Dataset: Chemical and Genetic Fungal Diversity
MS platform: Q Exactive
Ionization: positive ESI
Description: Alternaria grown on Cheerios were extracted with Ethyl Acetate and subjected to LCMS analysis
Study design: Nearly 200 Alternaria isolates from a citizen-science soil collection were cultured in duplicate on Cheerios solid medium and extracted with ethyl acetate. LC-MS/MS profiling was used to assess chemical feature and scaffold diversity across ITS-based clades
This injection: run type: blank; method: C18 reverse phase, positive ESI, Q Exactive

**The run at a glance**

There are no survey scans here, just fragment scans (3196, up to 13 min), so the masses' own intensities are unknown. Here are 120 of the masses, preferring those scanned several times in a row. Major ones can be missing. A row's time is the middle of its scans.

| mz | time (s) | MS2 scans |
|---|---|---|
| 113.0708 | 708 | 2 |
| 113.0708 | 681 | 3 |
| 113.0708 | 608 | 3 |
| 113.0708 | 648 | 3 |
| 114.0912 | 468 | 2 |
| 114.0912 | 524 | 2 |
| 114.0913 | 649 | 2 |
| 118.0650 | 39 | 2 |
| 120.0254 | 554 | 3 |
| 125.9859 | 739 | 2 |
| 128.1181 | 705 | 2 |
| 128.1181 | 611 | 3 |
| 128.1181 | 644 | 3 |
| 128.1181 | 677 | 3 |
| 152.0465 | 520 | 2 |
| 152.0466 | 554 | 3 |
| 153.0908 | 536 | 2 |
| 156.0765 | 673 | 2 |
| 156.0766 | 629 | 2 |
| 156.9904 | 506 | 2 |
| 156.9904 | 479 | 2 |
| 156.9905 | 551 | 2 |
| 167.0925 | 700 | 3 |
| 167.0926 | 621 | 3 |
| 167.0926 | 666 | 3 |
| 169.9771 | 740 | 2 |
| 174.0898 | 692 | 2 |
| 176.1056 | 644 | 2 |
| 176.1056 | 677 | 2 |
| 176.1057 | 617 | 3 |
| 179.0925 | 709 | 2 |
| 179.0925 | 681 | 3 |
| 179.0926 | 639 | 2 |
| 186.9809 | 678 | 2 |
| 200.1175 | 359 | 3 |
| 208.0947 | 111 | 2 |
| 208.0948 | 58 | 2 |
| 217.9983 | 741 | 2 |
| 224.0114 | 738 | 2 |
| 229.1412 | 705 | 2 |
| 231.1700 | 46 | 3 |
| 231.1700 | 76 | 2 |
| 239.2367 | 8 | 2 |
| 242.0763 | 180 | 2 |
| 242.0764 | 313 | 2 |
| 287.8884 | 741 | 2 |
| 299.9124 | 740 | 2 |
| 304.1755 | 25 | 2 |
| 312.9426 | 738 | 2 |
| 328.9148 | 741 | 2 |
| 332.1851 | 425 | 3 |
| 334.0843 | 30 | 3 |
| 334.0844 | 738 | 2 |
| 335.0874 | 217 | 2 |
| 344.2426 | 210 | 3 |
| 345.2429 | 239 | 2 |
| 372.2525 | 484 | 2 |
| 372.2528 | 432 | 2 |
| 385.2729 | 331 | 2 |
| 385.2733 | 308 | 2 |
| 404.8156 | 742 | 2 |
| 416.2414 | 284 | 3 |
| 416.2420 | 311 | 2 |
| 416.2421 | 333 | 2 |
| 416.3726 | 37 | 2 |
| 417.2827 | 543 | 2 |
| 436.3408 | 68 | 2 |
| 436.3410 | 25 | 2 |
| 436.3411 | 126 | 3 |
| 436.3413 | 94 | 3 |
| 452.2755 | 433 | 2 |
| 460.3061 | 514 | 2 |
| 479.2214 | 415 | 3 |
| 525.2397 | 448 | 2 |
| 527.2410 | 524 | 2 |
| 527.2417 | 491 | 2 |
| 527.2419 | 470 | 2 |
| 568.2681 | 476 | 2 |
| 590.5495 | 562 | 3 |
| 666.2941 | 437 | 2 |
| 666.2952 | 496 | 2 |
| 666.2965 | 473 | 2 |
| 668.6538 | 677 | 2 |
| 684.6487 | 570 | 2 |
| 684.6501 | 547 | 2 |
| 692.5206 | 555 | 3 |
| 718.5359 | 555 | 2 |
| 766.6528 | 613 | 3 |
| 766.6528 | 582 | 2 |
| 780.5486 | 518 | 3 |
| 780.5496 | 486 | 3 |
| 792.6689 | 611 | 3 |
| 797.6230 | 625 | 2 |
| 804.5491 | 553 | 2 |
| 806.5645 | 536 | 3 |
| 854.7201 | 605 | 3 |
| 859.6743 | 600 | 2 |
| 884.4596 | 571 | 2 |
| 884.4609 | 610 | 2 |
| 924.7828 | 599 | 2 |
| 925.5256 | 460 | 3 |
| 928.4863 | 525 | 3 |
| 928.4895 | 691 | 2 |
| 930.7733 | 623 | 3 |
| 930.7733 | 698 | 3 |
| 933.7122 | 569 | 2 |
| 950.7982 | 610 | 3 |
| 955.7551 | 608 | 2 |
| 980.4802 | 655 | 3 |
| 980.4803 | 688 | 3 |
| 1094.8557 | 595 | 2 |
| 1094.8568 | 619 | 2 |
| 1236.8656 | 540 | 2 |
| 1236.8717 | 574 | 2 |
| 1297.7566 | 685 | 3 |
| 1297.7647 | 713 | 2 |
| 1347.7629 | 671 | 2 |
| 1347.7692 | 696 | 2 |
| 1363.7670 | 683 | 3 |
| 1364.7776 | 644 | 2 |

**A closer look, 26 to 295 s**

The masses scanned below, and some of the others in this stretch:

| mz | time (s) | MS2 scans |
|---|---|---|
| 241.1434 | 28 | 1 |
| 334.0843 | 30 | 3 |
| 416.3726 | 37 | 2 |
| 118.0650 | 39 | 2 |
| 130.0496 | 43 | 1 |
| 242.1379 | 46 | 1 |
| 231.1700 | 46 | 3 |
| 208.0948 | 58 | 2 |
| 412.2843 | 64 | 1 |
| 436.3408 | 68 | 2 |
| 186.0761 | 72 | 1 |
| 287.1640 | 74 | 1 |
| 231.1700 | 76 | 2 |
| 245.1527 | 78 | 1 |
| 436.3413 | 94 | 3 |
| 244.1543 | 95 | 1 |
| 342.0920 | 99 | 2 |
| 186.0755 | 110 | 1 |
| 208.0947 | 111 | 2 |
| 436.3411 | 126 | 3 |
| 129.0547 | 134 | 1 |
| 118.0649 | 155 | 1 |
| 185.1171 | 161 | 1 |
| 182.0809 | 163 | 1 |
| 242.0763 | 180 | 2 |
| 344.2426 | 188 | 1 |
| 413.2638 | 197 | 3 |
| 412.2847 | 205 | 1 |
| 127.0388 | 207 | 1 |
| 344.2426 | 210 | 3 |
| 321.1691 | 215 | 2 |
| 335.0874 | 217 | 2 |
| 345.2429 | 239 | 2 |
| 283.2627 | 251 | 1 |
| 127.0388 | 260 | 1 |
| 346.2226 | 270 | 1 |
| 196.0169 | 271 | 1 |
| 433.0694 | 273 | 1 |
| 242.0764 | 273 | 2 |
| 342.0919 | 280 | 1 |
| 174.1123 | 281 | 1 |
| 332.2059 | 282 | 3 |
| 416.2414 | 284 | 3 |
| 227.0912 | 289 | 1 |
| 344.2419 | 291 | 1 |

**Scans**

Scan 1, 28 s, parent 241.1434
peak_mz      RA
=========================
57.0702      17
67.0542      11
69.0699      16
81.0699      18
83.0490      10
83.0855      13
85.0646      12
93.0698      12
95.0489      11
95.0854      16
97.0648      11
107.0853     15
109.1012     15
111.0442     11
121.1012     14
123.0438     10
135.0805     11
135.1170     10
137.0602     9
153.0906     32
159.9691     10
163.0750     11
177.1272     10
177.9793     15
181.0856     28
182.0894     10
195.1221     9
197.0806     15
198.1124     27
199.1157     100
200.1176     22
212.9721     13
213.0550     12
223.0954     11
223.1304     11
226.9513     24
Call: Ion formula C13H21O4+; adduct and structure open. Another ion of the same compound would help confirm this.
Peak formulas, by exact mass:
57.0702 = C4H9+
67.0542 = C5H7+
69.0699 = C5H9+
81.0699 = C6H9+
83.0490 = C5H7O+
83.0855 = C6H11+
85.0646 = C5H9O+
93.0698 = C7H9+
95.0489 = C6H7O+
95.0854 = C7H11+
97.0648 = C6H9O+
107.0853 = C8H11+
109.1012 = C8H13+
111.0442 = C6H7O2+
121.1012 = C9H13+
123.0438 = C7H7O2+
135.0805 = C9H11O+
135.1170 = C10H15+
137.0602 = C8H9O2+
153.0906 = C9H13O2+ (C4H8O2 lost)
163.0750 = C10H11O2+
177.1272 = C12H17O+ (CH2O2 + H2O lost)
181.0856 = C10H13O3+ (C3H8O lost)
197.0806 = C10H13O4+ (C3H8 lost)

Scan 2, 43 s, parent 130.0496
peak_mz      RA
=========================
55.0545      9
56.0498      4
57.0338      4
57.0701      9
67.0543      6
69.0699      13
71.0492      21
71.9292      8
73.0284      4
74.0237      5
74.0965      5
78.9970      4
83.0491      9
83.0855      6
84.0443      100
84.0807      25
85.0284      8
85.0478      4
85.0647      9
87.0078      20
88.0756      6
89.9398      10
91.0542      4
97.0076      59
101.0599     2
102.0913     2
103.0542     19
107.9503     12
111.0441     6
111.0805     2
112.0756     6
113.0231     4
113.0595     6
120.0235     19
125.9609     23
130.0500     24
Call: Ion formula C5H8NO3+; adduct and structure open.

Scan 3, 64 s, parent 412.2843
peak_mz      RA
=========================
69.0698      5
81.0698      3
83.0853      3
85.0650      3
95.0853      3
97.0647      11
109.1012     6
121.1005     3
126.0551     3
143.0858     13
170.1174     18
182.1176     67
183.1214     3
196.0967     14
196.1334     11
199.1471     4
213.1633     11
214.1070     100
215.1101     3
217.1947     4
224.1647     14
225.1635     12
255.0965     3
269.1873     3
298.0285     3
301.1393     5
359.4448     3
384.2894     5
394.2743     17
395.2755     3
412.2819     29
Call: Ion formula C26H38NO3+; adduct and structure open.
Peak formulas, by exact mass:
69.0698 = C5H9+
97.0647 = C6H9O+
109.1012 = C8H13+
143.0858 = C11H11+
170.1174 = C9H16NO2+
182.1176 = C10H16NO2+
196.0967 = C10H14NO3+
196.1334 = C11H18NO2+
213.1633 = C16H21+
224.1647 = C13H22NO2+
225.1635 = C17H21+
384.2894 = C25H38NO2+ (CO lost)
394.2743 = C26H36NO2+ (H2O lost)
412.2819 = precursor

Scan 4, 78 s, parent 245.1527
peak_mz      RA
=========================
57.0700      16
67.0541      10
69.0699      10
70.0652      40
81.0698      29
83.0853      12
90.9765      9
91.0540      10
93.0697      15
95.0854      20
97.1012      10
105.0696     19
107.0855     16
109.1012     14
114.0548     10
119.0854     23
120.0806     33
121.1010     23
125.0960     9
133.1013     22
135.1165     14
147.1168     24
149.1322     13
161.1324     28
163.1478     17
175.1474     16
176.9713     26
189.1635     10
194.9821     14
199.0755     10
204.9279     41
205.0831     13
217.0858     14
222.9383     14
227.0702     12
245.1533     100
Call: Fragments with one fitting formula: 163.1478 C12H19+, 161.1324 C12H17+, 149.1322 C11H17+, 147.1168 C11H15+, 135.1165 C10H15+, 133.1013 C10H13+, 125.0960 C8H13O+, 121.1010 C9H13+, 119.0854 C9H11+, 109.1012 C8H13+, 107.0855 C8H11+, 105.0696 C8H9+, 97.1012 C7H13+, 95.0854 C7H11+, 93.0697 C7H9+, 91.0540 C7H7+, 83.0853 C6H11+, 81.0698 C6H9+, 70.0652 C4H8N+, 69.0699 C5H9+, 67.0541 C5H7+, 57.0700 C4H9+. Often a marker: 91.0540 (benzyl or tropylium), 70.0652 (proline immonium); isomers are possible. No confident formula. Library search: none.

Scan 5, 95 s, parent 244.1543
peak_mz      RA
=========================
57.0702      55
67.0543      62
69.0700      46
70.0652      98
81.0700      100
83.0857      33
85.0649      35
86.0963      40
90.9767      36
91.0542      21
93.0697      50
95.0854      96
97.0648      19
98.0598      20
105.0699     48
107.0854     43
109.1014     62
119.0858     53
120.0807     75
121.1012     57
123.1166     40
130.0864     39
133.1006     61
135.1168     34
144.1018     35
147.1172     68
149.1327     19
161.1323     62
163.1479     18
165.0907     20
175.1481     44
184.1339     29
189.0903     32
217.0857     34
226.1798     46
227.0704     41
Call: Tentative composition C12H22NO4+.
Peak formulas, by exact mass:
57.0702 = C4H9+
67.0543 = C5H7+
69.0700 = C5H9+
70.0652 = C4H8N+
81.0700 = C6H9+
83.0857 = C6H11+
85.0649 = C5H9O+
86.0963 = C5H12N+
91.0542 = C7H7+
93.0697 = C7H9+
95.0854 = C7H11+
97.0648 = C6H9O+
98.0598 = C5H8NO+
105.0699 = C8H9+
107.0854 = C8H11+
109.1014 = C8H13+
119.0858 = C9H11+
120.0807 = C8H10N+
121.1012 = C9H13+
123.1166 = C9H15+
130.0864 = C6H12NO2+
133.1006 = C10H13+
135.1168 = C10H15+
144.1018 = C7H14NO2+
147.1172 = C11H15+
149.1327 = C11H17+ (CH5NO4 lost)
165.0907 = C10H13O2+
184.1339 = C10H18NO2+ (C2H4O2 lost)

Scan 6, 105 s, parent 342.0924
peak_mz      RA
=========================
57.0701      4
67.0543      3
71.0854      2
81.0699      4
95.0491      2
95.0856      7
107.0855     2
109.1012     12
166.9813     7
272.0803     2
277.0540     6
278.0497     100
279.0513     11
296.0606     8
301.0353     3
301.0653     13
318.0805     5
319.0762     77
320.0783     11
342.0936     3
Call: Fragments with one fitting formula: 109.1012 C8H13+, 95.0856 C7H11+. No confident formula. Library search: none.

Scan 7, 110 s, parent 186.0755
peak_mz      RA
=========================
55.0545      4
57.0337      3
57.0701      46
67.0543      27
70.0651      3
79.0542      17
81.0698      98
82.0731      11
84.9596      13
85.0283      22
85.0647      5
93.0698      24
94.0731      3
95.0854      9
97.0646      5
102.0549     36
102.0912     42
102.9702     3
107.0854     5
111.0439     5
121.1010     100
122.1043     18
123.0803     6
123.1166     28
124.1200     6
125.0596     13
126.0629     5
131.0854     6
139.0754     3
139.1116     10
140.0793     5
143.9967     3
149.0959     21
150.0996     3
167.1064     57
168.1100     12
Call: Ion formula C8H12NO4+; adduct and structure open.
Peak formulas, by exact mass:
57.0701 = C4H9+
67.0543 = C5H7+
79.0542 = C6H7+
81.0698 = C6H9+
85.0283 = C4H5O2+
85.0647 = C5H9O+
93.0698 = C7H9+ (CH3NO4 lost)
95.0854 = C7H11+ (CHNO4 lost)
97.0646 = C6H9O+ (C2H3NO3 lost)
102.0549 = C4H8NO2+ (C4H4O2 lost)
102.0912 = C5H12NO+ (C3O3 lost)
111.0439 = C6H7O2+ (C2H5NO2 lost)
125.0596 = C7H9O2+ (CH3NO2 lost)

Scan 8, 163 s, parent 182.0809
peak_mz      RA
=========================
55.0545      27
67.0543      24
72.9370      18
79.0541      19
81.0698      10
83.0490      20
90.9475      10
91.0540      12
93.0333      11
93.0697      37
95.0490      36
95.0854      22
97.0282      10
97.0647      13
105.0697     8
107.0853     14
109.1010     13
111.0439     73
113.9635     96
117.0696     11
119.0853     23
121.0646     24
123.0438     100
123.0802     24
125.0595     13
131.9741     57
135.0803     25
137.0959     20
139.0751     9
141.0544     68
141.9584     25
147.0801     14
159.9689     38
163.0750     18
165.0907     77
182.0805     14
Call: Tentative composition C9H12NO3+.
Peak formulas, by exact mass:
55.0545 = C4H7+
67.0543 = C5H7+
79.0541 = C6H7+
81.0698 = C6H9+
83.0490 = C5H7O+ (C4H5NO2 lost)
91.0540 = C7H7+ (C2H5NO3 lost)
93.0333 = C6H5O+ (C3H7NO2 lost)
93.0697 = C7H9+ (C2H3NO3 lost)
95.0490 = C6H7O+ (C3H5NO2 lost)
95.0854 = C7H11+ (C2HNO3 lost)
97.0282 = C5H5O2+ (C4H7NO lost)
97.0647 = C6H9O+ (C3H3NO2 lost)
105.0697 = C8H9+ (CH3NO3 lost)
107.0853 = C8H11+ (CHNO3 lost)
111.0439 = C6H7O2+ (C3H5NO lost)
121.0646 = C8H9O+ (CH3NO2 lost)
123.0438 = C7H7O2+ (C2H5NO lost)
123.0802 = C8H11O+ (CHNO2 lost)
125.0595 = C7H9O2+ (C2H3NO lost)
139.0751 = C8H11O2+ (HNCO lost)
141.0544 = C7H9O3+ (C2H3N lost)
182.0805 = precursor

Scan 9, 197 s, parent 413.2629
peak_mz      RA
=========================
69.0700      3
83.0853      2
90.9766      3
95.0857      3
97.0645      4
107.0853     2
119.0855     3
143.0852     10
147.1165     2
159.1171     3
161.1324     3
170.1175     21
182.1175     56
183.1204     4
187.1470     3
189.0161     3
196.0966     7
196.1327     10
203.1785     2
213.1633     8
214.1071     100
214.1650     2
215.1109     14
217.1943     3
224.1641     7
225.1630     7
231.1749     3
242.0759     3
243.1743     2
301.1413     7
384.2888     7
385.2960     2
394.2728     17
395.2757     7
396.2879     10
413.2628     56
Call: Fragments with one fitting formula: 170.1175 C9H16NO2+, 143.0852 C11H11+. No confident formula. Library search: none.

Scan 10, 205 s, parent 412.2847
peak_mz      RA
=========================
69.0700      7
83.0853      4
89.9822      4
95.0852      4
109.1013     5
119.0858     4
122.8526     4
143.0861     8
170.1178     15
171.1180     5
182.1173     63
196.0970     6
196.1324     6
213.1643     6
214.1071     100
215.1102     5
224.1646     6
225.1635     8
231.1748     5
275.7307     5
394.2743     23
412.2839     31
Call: Ion formula C26H38NO3+; adduct and structure open.
Peak formulas, by exact mass:
69.0700 = C5H9+
95.0852 = C7H11+
109.1013 = C8H13+
119.0858 = C9H11+
143.0861 = C11H11+
170.1178 = C9H16NO2+
182.1173 = C10H16NO2+
196.0970 = C10H14NO3+
196.1324 = C11H18NO2+
213.1643 = C16H21+
224.1646 = C13H22NO2+
225.1635 = C17H21+
231.1748 = C16H23O+
394.2743 = C26H36NO2+ (H2O lost)
412.2839 = precursor

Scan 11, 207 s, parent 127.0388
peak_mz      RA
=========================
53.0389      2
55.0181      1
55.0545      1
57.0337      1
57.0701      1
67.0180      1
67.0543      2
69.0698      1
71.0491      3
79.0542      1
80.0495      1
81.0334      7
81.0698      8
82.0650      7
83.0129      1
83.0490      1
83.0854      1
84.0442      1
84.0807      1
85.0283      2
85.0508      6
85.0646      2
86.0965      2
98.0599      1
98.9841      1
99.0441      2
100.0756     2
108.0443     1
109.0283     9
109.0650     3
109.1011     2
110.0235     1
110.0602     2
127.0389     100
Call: Mass differences fit H2O to 109.0283, CO to 99.0441, C2H2O to 85.0283, CH2O2 to 81.0334. Fragments with one fitting formula: 109.0283 C6H5O2+, 99.0441 C5H7O2+, 85.0283 C4H5O2+, 83.0490 C5H7O+, 83.0129 C4H3O2+, 81.0334 C5H5O+, 79.0542 C6H7+, 71.0491 C4H7O+, 67.0543 C5H7+, 67.0180 C4H3O+, 57.0337 C3H5O+, 55.0545 C4H7+, 55.0181 C3H3O+, 53.0389 C4H5+. No confident formula. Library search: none.

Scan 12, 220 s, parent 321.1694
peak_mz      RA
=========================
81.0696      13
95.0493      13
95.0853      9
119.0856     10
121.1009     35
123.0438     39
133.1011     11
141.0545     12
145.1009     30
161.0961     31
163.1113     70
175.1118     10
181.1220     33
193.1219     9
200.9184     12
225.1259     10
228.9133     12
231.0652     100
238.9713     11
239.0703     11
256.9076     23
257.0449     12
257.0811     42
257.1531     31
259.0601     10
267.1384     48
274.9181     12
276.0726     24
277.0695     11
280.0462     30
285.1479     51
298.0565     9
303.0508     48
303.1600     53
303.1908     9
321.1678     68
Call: Ion C18H25O5+, likely [M+H]+ of C18H24O5; structure open.
Peak formulas, by exact mass:
81.0696 = C6H9+
95.0493 = C6H7O+
95.0853 = C7H11+
119.0856 = C9H11+
121.1009 = C9H13+
123.0438 = C7H7O2+
133.1011 = C10H13+
141.0545 = C7H9O3+
145.1009 = C11H13+
161.0961 = C11H13O+
163.1113 = C11H15O+
175.1118 = C12H15O+
181.1220 = C11H17O2+
193.1219 = C12H17O2+
257.1531 = C17H21O2+ (CH2O2 + H2O lost)
267.1384 = C18H19O2+ (3 H2O lost)
285.1479 = C18H21O3+ (2 H2O lost)
321.1678 = precursor

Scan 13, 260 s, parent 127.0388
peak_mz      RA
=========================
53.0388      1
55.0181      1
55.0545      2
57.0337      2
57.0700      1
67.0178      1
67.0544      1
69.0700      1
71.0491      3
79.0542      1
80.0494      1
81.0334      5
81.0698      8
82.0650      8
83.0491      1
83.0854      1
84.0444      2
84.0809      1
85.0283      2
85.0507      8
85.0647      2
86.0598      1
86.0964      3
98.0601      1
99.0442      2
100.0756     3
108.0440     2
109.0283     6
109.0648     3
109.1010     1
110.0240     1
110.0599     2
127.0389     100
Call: Mass differences fit H2O to 109.0283, CO to 99.0442, C2H2O to 85.0283, CH2O2 to 81.0334. Fragments with one fitting formula: 109.0283 C6H5O2+, 99.0442 C5H7O2+, 85.0283 C4H5O2+, 83.0491 C5H7O+, 81.0334 C5H5O+, 79.0542 C6H7+, 71.0491 C4H7O+, 67.0544 C5H7+, 67.0178 C4H3O+, 57.0337 C3H5O+, 55.0545 C4H7+, 55.0181 C3H3O+, 53.0388 C4H5+. No confident formula. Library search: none.

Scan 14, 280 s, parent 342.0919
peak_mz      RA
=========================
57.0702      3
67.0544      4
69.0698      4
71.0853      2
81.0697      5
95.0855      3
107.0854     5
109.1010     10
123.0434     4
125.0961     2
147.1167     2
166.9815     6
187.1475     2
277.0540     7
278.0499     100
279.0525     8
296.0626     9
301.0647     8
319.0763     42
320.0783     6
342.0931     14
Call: Fragments with one fitting formula: 109.1010 C8H13+, 81.0697 C6H9+. No confident formula. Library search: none.

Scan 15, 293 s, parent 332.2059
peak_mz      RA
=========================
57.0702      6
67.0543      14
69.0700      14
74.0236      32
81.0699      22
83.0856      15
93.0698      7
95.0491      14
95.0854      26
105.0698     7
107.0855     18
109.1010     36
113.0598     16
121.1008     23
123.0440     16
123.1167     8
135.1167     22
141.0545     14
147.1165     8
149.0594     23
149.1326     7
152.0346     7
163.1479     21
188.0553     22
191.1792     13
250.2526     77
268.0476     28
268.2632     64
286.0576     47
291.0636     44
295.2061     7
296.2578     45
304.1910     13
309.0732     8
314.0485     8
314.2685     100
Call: Tentative composition C16H30NO6+. A better scan would help confirm this.

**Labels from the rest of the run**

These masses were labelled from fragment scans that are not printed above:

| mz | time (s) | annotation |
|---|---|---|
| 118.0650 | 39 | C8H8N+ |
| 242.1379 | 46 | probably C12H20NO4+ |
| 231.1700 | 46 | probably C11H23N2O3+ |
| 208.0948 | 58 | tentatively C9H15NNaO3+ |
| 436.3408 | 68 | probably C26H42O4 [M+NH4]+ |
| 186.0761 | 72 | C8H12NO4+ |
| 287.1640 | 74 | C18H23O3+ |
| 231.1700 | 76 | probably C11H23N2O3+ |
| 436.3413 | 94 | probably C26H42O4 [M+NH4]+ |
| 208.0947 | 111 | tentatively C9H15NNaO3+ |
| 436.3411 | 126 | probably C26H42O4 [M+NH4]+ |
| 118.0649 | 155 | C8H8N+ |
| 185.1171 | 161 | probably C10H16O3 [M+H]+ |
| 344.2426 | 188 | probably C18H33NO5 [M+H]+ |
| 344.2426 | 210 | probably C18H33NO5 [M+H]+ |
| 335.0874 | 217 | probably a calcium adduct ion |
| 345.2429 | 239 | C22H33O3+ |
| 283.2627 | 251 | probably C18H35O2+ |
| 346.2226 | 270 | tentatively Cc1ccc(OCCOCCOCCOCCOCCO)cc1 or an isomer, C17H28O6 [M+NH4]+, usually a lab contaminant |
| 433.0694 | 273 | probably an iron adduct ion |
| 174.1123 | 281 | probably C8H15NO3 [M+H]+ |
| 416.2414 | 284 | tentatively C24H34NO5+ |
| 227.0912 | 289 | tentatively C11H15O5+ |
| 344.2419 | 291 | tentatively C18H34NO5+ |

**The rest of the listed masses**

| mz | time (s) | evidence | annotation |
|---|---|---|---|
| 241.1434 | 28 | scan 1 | probably C13H21O4+ |
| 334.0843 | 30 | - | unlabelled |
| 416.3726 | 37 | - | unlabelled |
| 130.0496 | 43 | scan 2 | probably C5H8NO3+ |
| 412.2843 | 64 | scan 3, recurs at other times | C26H38NO3+ (perhaps background, or a peak's tail) |
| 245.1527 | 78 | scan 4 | unlabelled |
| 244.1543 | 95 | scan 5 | tentatively C12H22NO4+ |
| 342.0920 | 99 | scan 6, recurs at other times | unlabelled (perhaps background, or a peak's tail) |
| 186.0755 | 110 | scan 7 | C8H12NO4+ |
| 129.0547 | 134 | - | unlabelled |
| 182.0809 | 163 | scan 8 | tentatively C9H12NO3+ |
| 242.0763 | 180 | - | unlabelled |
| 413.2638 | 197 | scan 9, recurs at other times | unlabelled (perhaps background, or a peak's tail) |
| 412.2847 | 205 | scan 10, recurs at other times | C26H38NO3+ (perhaps background, or a peak's tail) |
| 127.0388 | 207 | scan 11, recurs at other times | unlabelled (perhaps background, or a peak's tail) |
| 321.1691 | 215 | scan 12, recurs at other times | probably C18H24O5 [M+H]+ (perhaps background, or a peak's tail) |
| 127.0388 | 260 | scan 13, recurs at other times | unlabelled (perhaps background, or a peak's tail) |
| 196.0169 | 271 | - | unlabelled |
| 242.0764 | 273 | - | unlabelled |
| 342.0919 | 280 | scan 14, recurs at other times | unlabelled (perhaps background, or a peak's tail) |
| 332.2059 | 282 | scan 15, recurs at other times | tentatively C16H30NO6+ (perhaps background, or a peak's tail) |